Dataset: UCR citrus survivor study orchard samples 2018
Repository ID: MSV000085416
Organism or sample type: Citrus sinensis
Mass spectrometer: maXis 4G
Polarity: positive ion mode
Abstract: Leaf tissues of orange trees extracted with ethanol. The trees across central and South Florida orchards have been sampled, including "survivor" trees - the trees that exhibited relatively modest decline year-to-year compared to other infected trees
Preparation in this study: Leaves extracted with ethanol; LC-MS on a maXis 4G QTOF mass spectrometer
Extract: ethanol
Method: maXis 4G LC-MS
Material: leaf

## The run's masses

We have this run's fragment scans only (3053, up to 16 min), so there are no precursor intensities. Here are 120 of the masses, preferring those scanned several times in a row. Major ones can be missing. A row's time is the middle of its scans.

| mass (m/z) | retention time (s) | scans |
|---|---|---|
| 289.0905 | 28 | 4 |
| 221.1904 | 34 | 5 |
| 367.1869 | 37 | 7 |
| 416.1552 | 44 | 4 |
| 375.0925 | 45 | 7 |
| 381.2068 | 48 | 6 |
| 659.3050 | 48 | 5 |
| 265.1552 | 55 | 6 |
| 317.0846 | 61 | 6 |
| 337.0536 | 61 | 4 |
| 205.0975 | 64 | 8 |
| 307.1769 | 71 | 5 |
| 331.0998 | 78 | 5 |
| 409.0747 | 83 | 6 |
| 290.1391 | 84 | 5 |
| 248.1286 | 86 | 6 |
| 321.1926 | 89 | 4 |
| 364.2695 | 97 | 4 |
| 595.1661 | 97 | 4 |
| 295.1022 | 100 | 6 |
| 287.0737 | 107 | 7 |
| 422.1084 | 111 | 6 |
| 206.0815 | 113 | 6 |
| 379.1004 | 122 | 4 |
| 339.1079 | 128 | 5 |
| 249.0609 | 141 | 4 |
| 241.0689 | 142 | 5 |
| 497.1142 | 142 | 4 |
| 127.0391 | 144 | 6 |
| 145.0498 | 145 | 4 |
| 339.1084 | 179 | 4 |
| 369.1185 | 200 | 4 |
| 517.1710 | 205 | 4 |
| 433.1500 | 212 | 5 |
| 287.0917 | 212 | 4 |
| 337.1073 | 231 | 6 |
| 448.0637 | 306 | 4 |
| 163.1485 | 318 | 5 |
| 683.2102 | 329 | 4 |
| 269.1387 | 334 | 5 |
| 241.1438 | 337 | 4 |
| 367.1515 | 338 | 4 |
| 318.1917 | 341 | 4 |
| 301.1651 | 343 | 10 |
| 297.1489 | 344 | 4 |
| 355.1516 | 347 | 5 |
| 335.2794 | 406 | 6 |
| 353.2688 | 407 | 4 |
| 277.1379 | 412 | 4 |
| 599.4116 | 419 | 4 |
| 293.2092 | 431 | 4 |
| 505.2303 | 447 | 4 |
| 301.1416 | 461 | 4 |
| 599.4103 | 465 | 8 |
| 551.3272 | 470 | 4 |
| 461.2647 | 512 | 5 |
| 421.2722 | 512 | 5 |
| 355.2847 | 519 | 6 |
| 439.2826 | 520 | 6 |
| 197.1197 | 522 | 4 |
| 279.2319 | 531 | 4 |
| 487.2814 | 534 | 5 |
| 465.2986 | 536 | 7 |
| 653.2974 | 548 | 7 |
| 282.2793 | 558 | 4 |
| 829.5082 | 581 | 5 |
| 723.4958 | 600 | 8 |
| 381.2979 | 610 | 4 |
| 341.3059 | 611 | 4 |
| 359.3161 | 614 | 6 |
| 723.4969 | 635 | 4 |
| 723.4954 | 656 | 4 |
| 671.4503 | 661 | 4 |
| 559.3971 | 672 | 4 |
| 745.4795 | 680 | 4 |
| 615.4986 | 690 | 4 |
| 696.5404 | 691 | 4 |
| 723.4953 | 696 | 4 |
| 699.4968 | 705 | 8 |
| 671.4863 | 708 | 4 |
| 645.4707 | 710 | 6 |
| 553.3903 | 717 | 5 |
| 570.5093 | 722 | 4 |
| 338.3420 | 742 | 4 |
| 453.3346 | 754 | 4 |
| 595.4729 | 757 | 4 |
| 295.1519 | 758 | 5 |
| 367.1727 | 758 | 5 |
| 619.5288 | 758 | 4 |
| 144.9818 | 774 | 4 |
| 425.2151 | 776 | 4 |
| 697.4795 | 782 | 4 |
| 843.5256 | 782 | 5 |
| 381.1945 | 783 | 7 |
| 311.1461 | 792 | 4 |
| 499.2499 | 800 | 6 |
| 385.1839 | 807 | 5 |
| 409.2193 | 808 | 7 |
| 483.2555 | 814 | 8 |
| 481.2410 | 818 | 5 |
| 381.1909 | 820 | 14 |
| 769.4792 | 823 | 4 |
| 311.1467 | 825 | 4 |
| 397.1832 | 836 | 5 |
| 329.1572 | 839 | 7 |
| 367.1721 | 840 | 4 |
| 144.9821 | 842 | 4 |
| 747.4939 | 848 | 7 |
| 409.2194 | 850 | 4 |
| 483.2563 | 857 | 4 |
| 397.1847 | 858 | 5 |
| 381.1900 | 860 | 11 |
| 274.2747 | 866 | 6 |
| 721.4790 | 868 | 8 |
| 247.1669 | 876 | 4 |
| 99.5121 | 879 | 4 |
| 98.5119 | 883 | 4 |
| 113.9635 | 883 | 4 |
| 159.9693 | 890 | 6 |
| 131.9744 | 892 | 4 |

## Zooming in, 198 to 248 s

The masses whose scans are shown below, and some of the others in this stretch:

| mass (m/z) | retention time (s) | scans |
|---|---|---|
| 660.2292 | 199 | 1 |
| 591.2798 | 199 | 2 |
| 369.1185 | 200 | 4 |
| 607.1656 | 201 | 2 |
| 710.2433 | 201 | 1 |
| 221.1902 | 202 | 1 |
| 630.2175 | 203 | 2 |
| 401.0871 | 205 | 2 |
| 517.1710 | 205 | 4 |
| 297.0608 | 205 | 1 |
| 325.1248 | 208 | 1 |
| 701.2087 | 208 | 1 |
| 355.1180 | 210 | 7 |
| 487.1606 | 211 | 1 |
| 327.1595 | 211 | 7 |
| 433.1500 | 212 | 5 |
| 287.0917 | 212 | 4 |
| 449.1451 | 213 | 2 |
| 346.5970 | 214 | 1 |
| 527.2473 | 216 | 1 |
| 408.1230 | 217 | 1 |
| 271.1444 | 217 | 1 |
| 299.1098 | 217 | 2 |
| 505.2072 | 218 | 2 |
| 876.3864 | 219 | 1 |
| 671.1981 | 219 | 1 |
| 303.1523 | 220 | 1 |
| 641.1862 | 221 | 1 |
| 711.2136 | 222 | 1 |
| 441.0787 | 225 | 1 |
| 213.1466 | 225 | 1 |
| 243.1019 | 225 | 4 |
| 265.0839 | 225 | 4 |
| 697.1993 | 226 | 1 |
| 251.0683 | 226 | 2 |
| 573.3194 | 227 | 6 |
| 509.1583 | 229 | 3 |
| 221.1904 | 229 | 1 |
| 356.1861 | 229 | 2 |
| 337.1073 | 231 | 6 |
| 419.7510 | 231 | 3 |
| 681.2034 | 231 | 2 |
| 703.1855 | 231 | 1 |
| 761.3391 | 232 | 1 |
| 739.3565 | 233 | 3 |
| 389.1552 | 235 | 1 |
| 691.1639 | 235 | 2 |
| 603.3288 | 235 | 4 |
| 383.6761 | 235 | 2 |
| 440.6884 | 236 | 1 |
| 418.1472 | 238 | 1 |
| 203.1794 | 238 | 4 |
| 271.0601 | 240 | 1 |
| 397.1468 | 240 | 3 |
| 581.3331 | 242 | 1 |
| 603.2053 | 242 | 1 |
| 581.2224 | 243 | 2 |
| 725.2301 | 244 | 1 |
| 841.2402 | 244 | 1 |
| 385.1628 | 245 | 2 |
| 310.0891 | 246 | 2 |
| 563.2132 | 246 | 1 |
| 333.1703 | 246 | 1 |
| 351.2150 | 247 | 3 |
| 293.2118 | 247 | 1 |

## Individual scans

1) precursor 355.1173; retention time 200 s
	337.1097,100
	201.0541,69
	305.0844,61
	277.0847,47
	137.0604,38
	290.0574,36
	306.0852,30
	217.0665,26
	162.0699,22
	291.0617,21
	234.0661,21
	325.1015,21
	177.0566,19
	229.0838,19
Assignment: Best ion formula, uncertain: C20H19O6+.

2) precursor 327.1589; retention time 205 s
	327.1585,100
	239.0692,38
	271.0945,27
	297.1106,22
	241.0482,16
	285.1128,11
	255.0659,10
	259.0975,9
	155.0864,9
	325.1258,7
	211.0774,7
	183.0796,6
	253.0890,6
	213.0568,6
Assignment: Ion formula C20H23O4+; adduct and structure open. This scan alone may not settle the call. Estimated probability 0.96.
Peak formulas, by exact mass:
  327.1585 = C20H23O4+ precursor
  297.1106 = C18H17O4+
  285.1128 = C17H17O4+
  255.0659 = C15H11O4+
  241.0482 = C14H9O4+
  239.0692 = C15H11O3+
  183.0796 = C13H11O+
Candidates for C20H22O4 [M+H]+, with the chance of each:
  29% Dentatin, C=CC(C)(C)c1c2c(c(OC)c3ccc(=O)oc13)C=CC(C)(C)O2
  7% CC=CCc1c(C=Cc2ccc(O)c(OC)c2)cc(O)cc1OC
  4% COc1c(O)cc(C=Cc2cc(O)cc(O)c2)cc1CC=C(C)C
  60% something else

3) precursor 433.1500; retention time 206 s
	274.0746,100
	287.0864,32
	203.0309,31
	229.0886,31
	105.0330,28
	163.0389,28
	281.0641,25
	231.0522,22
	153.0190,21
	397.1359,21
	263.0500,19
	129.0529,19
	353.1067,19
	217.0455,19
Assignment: Ion formula C22H25O9+; adduct and structure open. This scan alone may not settle the call. Much of the strong signal is not assigned to this ion.

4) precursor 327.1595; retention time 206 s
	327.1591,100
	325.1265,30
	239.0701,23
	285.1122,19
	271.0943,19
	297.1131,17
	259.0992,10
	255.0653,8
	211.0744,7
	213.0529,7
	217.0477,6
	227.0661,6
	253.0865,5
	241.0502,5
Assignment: Ion formula C20H23O4+; adduct and structure open. This scan alone may not settle the call.

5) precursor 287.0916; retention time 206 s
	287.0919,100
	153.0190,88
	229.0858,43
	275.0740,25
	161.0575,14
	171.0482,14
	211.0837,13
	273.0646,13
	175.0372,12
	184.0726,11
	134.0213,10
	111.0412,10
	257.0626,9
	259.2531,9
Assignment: Tentatively isosakuranetin, COc1ccc(C2CC(=O)c3c(O)cc(O)cc3O2)cc1 or a related isomer (C16H14O5, [M+H]+). Estimated probability 0.69.
Peak formulas, by exact mass:
  287.0919 = C16H15O5+ precursor
  229.0858 = C14H13O3+
  153.0190 = C7H5O4+
Candidates for C16H14O5 [M+H]+, with the chance of each:
  35% isosakuranetin, COc1ccc(C2CC(=O)c3c(O)cc(O)cc3O2)cc1
  3% COc1ccc(C=CC(=O)c2c(O)cc(C)oc2=O)cc1
  3% CC1C(=O)c2c(O)cc(O)cc2OC1c1ccc(O)cc1
  59% something else

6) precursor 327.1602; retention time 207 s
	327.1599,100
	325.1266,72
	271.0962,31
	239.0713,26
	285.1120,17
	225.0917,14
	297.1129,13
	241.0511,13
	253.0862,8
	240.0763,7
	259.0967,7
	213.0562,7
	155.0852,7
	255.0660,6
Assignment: Best ion formula, uncertain: C20H23O4+. This scan alone may not settle the call.

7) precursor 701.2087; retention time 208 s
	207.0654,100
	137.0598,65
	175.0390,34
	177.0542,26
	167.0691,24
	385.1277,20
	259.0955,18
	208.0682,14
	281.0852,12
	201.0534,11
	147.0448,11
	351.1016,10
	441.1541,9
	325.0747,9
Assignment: Best ion formula, uncertain: C34H37O16+. Estimated probability 0.83.
Peak formulas, by exact mass:
  441.1541 = C24H25O8+
  385.1277 = C21H21O7+
  351.1016 = C24H15O3+
  325.0747 = C11H17O11+
  281.0852 = C10H17O9+
  259.0955 = C15H15O4+
  207.0654 = C11H11O4+
  177.0542 = C10H9O3+
  175.0390 = C10H7O3+
  147.0448 = C9H7O2+
  137.0598 = C8H9O2+

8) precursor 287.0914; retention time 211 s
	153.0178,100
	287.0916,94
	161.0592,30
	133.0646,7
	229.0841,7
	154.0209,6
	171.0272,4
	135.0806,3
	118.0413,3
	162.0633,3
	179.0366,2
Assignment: [M+H]+ of isosakuranetin (C16H14O5); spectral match. COc1ccc(C2CC(=O)c3c(O)cc(O)cc3O2)cc1 Stereochemistry is not determined. Compound class: Phenylpropanoids and polyketides / Flavonoids.
Peak formulas, by exact mass:
  287.0916 = C16H15O5+ precursor
  161.0592 = C10H9O2+
  153.0178 = C7H5O4+
  135.0806 = C9H11O+
  133.0646 = C9H9O+

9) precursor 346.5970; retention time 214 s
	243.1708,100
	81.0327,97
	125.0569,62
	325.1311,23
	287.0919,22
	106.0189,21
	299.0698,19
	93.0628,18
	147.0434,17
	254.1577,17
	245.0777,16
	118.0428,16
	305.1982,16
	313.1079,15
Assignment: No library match. No confident formula.

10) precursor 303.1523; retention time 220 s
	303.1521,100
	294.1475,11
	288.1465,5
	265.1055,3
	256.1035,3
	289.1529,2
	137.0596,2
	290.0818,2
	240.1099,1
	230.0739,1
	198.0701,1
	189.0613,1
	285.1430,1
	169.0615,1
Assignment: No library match. No confident formula.

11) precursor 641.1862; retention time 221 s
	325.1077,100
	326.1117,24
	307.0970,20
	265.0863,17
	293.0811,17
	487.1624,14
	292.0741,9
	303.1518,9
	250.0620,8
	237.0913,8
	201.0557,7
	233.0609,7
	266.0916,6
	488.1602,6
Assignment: Ion formula C32H33O14+; adduct and structure open. Estimated probability 0.91.
Peak formulas, by exact mass:
  325.1077 = C19H17O5+
  307.0970 = C19H15O4+
  293.0811 = C18H13O4+
  265.0863 = C17H13O3+
  237.0913 = C16H13O2+

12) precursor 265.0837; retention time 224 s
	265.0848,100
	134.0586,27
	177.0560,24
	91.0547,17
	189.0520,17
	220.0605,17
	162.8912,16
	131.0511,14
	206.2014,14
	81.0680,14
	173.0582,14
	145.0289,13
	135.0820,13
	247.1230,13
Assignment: Ion formula C15H14NaO3+; adduct and structure open. Another ion of the same compound would help confirm this.

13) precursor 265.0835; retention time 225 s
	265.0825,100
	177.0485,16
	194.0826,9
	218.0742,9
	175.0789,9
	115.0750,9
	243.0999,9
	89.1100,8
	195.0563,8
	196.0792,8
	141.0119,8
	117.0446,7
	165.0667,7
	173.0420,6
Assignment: Ion formula C15H14NaO3+; adduct and structure open. Another ion of the same compound would help confirm this.

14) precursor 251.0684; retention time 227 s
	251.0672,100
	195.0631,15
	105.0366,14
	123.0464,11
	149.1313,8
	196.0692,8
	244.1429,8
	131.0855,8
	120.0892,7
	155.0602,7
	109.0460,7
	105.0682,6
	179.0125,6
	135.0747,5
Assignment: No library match. No confident formula. Fragments with one fitting formula: 131.0855 C10H11+.

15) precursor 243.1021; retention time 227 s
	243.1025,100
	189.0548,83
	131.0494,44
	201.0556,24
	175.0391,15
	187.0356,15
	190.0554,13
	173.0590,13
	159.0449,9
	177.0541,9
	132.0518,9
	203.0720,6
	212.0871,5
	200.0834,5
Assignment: Ion formula C15H15O3+; adduct and structure open. This scan alone may not settle the call. Estimated probability 0.92.
Peak formulas, by exact mass:
  243.1025 = C15H15O3+ precursor
  189.0548 = C11H9O3+
  177.0541 = C10H9O3+
  175.0391 = C10H7O3+
  173.0590 = C11H9O2+
  131.0494 = C9H7O+

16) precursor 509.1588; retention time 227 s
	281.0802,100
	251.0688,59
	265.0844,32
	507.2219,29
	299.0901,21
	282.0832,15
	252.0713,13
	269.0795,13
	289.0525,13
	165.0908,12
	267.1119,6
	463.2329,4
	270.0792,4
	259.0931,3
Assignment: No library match. Candidate ion formulas, none certain: C23H29N2O9S+ 0.21.

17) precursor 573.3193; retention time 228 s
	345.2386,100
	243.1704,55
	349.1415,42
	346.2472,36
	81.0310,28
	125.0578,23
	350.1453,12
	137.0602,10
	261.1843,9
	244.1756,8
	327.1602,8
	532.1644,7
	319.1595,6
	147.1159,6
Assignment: Best ion formula, uncertain: C34H46NaO6+. Estimated probability 0.57.
Peak formulas, by exact mass:
  345.2386 = C20H34NaO3+
  261.1843 = C17H25O2+
  147.1159 = C11H15+
  137.0602 = C8H9O2+
  125.0578 = C5H10NaO2+
  81.0310 = C3H6NaO+

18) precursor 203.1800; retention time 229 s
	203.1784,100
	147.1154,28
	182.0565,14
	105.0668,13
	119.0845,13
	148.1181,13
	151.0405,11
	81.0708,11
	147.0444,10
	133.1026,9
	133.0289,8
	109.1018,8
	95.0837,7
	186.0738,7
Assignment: Best ion formula, uncertain: C15H23+.

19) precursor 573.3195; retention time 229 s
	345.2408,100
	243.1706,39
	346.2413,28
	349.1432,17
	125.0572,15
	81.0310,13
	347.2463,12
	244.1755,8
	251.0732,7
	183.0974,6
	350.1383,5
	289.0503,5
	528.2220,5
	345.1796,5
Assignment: Best ion formula, uncertain: C34H46NaO6+. Estimated probability 0.57.
Peak formulas, by exact mass:
  349.1432 = C22H21O4+
  243.1706 = C15H24NaO+
  125.0572 = C5H10NaO2+
  81.0310 = C3H6NaO+

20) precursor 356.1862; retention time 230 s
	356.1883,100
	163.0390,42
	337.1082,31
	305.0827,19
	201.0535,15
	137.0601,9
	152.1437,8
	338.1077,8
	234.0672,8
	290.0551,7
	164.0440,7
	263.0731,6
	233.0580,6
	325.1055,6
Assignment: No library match. No confident formula. Fragments with one fitting formula: 152.1437 C10H18N+, 137.0601 C8H9O2+.

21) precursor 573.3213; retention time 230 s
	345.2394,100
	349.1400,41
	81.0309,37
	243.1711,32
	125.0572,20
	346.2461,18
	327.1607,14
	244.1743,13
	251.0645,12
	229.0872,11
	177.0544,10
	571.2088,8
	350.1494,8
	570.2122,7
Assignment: Best ion formula, uncertain: C34H46NaO6+. Estimated probability 0.57.
Peak formulas, by exact mass:
  349.1400 = C20H22NaO4+
  345.2394 = C20H34NaO3+
  243.1711 = C15H24NaO+
  177.0544 = C10H9O3+
  125.0572 = C5H10NaO2+
  81.0309 = C3H6NaO+

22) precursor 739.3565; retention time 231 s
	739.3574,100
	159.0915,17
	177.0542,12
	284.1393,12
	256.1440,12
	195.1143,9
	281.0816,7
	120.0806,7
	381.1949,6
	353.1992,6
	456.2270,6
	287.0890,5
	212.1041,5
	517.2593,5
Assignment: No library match. No confident formula. Fragments with one fitting formula: 159.0915 C10H11N2+, 120.0806 C8H10N+. Possible markers: 159.0915 (tryptophan immonium), 120.0806 (phenylalanine immonium).

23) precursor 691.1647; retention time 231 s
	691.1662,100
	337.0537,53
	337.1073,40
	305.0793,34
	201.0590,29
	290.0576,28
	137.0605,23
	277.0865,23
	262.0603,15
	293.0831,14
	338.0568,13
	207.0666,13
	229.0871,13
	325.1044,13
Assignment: Likely formula C33H32O15 ([M+Na]+, ion C33H32NaO15+). Another ion of the same compound would help confirm this. Estimated probability 0.76.
Peak formulas, by exact mass:
  691.1662 = C33H32NaO15+ precursor
  337.1073 = C20H17O5+
  325.1044 = C17H18NaO5+
  293.0831 = C9H18NaO9+
  290.0576 = C18H10O4+•
  277.0865 = C18H13O3+
  262.0603 = C15H11NaO3+•
  137.0605 = C8H9O2+

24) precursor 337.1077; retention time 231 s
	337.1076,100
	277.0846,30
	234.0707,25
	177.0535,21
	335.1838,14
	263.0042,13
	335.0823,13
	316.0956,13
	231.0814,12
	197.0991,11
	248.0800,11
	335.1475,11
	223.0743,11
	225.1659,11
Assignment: Best ion formula, uncertain: C20H17O5+.

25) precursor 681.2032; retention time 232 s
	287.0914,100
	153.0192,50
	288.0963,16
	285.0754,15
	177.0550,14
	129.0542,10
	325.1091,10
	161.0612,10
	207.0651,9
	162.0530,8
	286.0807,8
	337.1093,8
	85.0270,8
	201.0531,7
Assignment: Ion formula C31H37O17+; adduct and structure open. Estimated probability 0.95.
Peak formulas, by exact mass:
  287.0914 = C16H15O5+
  285.0754 = C16H13O5+
  207.0651 = C11H11O4+
  177.0550 = C10H9O3+
  129.0542 = C6H9O3+

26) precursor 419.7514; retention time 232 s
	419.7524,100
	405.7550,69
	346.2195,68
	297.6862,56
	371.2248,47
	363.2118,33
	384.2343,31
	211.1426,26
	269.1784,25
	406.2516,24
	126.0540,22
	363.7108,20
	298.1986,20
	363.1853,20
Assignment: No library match. No confident formula.

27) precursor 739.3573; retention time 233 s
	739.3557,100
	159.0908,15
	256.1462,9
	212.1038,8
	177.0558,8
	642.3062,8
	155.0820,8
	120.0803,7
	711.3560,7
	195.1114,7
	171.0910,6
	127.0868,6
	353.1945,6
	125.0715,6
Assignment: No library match. No confident formula. Fragments with one fitting formula: 171.0910 C11H11N2+, 159.0908 C10H11N2+, 127.0868 C6H11N2O+, 125.0715 C6H9N2O+, 120.0803 C8H10N+. Possible markers: 159.0908 (tryptophan immonium), 120.0803 (phenylalanine immonium).

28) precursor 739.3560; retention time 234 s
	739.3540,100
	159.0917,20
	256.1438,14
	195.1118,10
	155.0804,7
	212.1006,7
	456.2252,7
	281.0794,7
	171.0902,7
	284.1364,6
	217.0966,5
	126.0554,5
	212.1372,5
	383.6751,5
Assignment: Best ion formula, uncertain: C39H47N8O7+. Estimated probability 0.59.
Peak formulas, by exact mass:
  739.3540 = C39H47N8O7+ precursor
  284.1364 = C13H20N2O5+•
  256.1438 = C15H18N3O+
  217.0966 = C12H13N2O2+
  212.1372 = C8H16N6O+•
  195.1118 = C10H15N2O2+
  159.0917 = C10H11N2+
  126.0554 = C6H8NO2+

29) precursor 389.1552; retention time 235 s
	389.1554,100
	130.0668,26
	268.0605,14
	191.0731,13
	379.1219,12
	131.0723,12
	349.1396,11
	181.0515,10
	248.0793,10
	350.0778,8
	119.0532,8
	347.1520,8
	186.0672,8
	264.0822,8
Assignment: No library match. No confident formula.

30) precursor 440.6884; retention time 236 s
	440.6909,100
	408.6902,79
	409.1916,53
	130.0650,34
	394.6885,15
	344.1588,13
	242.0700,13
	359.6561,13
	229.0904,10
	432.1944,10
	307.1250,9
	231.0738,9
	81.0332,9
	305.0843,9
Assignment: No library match. No confident formula. Fragments with one fitting formula: 130.0650 C9H8N+, 81.0332 C5H5O+. Possible markers: 130.0650 (indole methylene).

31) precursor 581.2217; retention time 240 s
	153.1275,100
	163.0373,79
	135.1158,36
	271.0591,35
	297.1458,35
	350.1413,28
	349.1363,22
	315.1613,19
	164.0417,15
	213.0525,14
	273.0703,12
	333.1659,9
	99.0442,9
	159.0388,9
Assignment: Best ion formula, uncertain: C28H37O13+. This scan alone may not settle the call.

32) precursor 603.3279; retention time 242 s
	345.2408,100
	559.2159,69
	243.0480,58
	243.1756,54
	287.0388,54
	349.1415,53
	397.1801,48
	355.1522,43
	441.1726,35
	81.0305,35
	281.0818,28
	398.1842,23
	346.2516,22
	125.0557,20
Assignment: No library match. No confident formula.

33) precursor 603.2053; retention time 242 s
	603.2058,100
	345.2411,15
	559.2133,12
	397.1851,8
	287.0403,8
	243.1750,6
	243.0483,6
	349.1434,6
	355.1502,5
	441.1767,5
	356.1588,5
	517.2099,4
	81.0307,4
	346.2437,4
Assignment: Likely formula C28H36O13 ([M+Na]+, ion C28H36NaO13+). Estimated probability 0.91.
Peak formulas, by exact mass:
  603.2058 = C28H36NaO13+ precursor
  559.2133 = C27H36NaO11+
  441.1767 = C21H29O10+
  397.1851 = C20H29O8+
  356.1588 = C19H25NaO5+•
  355.1502 = C19H24NaO5+
  349.1434 = C22H21O4+
  287.0403 = C11H11O9+
  243.1750 = C17H23O+
  243.0483 = C8H12NaO7+
  81.0307 = C3H6NaO+

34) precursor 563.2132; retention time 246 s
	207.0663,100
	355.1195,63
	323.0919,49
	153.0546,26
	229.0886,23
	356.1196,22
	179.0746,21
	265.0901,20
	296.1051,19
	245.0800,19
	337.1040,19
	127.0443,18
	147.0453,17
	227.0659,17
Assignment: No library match. No confident formula. Fragments with one fitting formula: 153.0546 C8H9O3+.

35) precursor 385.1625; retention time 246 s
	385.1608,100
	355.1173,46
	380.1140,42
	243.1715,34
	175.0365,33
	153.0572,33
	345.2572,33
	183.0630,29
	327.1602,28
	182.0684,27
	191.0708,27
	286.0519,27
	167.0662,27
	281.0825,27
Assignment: Best ion formula, uncertain: C20H26NaO6+. This scan alone may not settle the call.

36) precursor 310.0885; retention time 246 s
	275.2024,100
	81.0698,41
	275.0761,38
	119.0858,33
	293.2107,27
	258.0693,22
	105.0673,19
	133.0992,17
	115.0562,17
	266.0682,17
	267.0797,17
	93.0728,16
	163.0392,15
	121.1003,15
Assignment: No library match. No confident formula. Fragments with one fitting formula: 119.0858 C9H11+, 81.0698 C6H9+.

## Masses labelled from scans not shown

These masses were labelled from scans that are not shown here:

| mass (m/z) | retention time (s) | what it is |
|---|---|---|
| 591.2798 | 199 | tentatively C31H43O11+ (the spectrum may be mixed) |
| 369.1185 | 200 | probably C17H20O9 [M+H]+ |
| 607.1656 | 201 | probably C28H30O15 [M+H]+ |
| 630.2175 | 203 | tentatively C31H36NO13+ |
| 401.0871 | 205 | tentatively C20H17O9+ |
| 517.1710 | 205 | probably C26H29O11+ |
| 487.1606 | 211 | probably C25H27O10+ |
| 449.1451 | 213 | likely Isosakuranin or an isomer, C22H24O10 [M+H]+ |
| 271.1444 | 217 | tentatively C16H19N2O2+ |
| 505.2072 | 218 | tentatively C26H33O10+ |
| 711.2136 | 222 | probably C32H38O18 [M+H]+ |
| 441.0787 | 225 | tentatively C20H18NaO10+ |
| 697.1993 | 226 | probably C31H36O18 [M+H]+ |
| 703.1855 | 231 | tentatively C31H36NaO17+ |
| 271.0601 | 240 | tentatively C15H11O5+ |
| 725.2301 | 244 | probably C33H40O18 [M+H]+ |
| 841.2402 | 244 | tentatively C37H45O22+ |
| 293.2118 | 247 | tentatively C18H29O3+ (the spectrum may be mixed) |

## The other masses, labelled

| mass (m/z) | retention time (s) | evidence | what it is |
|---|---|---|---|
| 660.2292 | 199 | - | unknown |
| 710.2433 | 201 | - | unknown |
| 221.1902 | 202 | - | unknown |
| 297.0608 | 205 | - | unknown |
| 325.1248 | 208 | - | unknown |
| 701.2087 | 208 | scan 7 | tentatively C34H37O16+ |
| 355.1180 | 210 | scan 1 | tentatively C20H19O6+ |
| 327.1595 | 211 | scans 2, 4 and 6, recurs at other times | probably C20H23O4+ (perhaps background, or a peak's tail) |
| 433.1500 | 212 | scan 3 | probably C22H25O9+ (the spectrum may be mixed) |
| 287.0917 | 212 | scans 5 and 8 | putatively isosakuranetin, C16H14O5 [M+H]+ |
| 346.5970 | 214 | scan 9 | unknown |
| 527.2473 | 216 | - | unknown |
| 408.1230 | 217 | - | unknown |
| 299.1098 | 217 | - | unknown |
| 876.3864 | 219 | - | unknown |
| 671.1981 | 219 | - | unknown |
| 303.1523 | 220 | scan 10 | unknown |
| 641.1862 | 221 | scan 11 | C32H33O14+ |
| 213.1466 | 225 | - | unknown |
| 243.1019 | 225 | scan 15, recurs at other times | probably C15H15O3+ (perhaps background, or a peak's tail) |
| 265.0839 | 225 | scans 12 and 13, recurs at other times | probably C15H14NaO3+ (perhaps background, or a peak's tail) |
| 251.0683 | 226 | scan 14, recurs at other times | unknown (perhaps background, or a peak's tail) |
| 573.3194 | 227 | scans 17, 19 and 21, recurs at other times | tentatively C34H46NaO6+ (perhaps background, or a peak's tail) |
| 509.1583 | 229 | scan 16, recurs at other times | unknown (perhaps background, or a peak's tail) |
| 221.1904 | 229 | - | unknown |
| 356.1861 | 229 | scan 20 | unknown |
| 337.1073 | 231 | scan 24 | tentatively C20H17O5+ |
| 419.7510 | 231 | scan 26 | unknown |
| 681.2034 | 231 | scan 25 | C31H37O17+ |
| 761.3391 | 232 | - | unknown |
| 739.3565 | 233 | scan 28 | tentatively C39H47N8O7+ |
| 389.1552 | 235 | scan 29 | unknown |
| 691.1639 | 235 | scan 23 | probably C33H32O15 [M+Na]+ |
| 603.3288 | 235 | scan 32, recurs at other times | unknown (perhaps background, or a peak's tail) |
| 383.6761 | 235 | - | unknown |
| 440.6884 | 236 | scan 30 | unknown |
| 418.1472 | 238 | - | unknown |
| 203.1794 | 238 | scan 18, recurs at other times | tentatively C15H23+ (perhaps background, or a peak's tail) |
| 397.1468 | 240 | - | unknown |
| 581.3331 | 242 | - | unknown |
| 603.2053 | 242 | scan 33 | probably C28H36O13 [M+Na]+ |
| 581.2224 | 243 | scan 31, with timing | probably [M+H]+ of the molecule that gives 603.2053 (C28H36O13) |
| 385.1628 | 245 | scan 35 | tentatively C20H26NaO6+ |
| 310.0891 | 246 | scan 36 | unknown |
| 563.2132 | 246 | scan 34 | unknown |
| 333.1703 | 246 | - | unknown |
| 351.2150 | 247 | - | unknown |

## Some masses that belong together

- At 242 s, 2 masses probably come from one molecule, C28H36O13: 603.2053 [M+Na]+ and 581.2224 [M+H]+.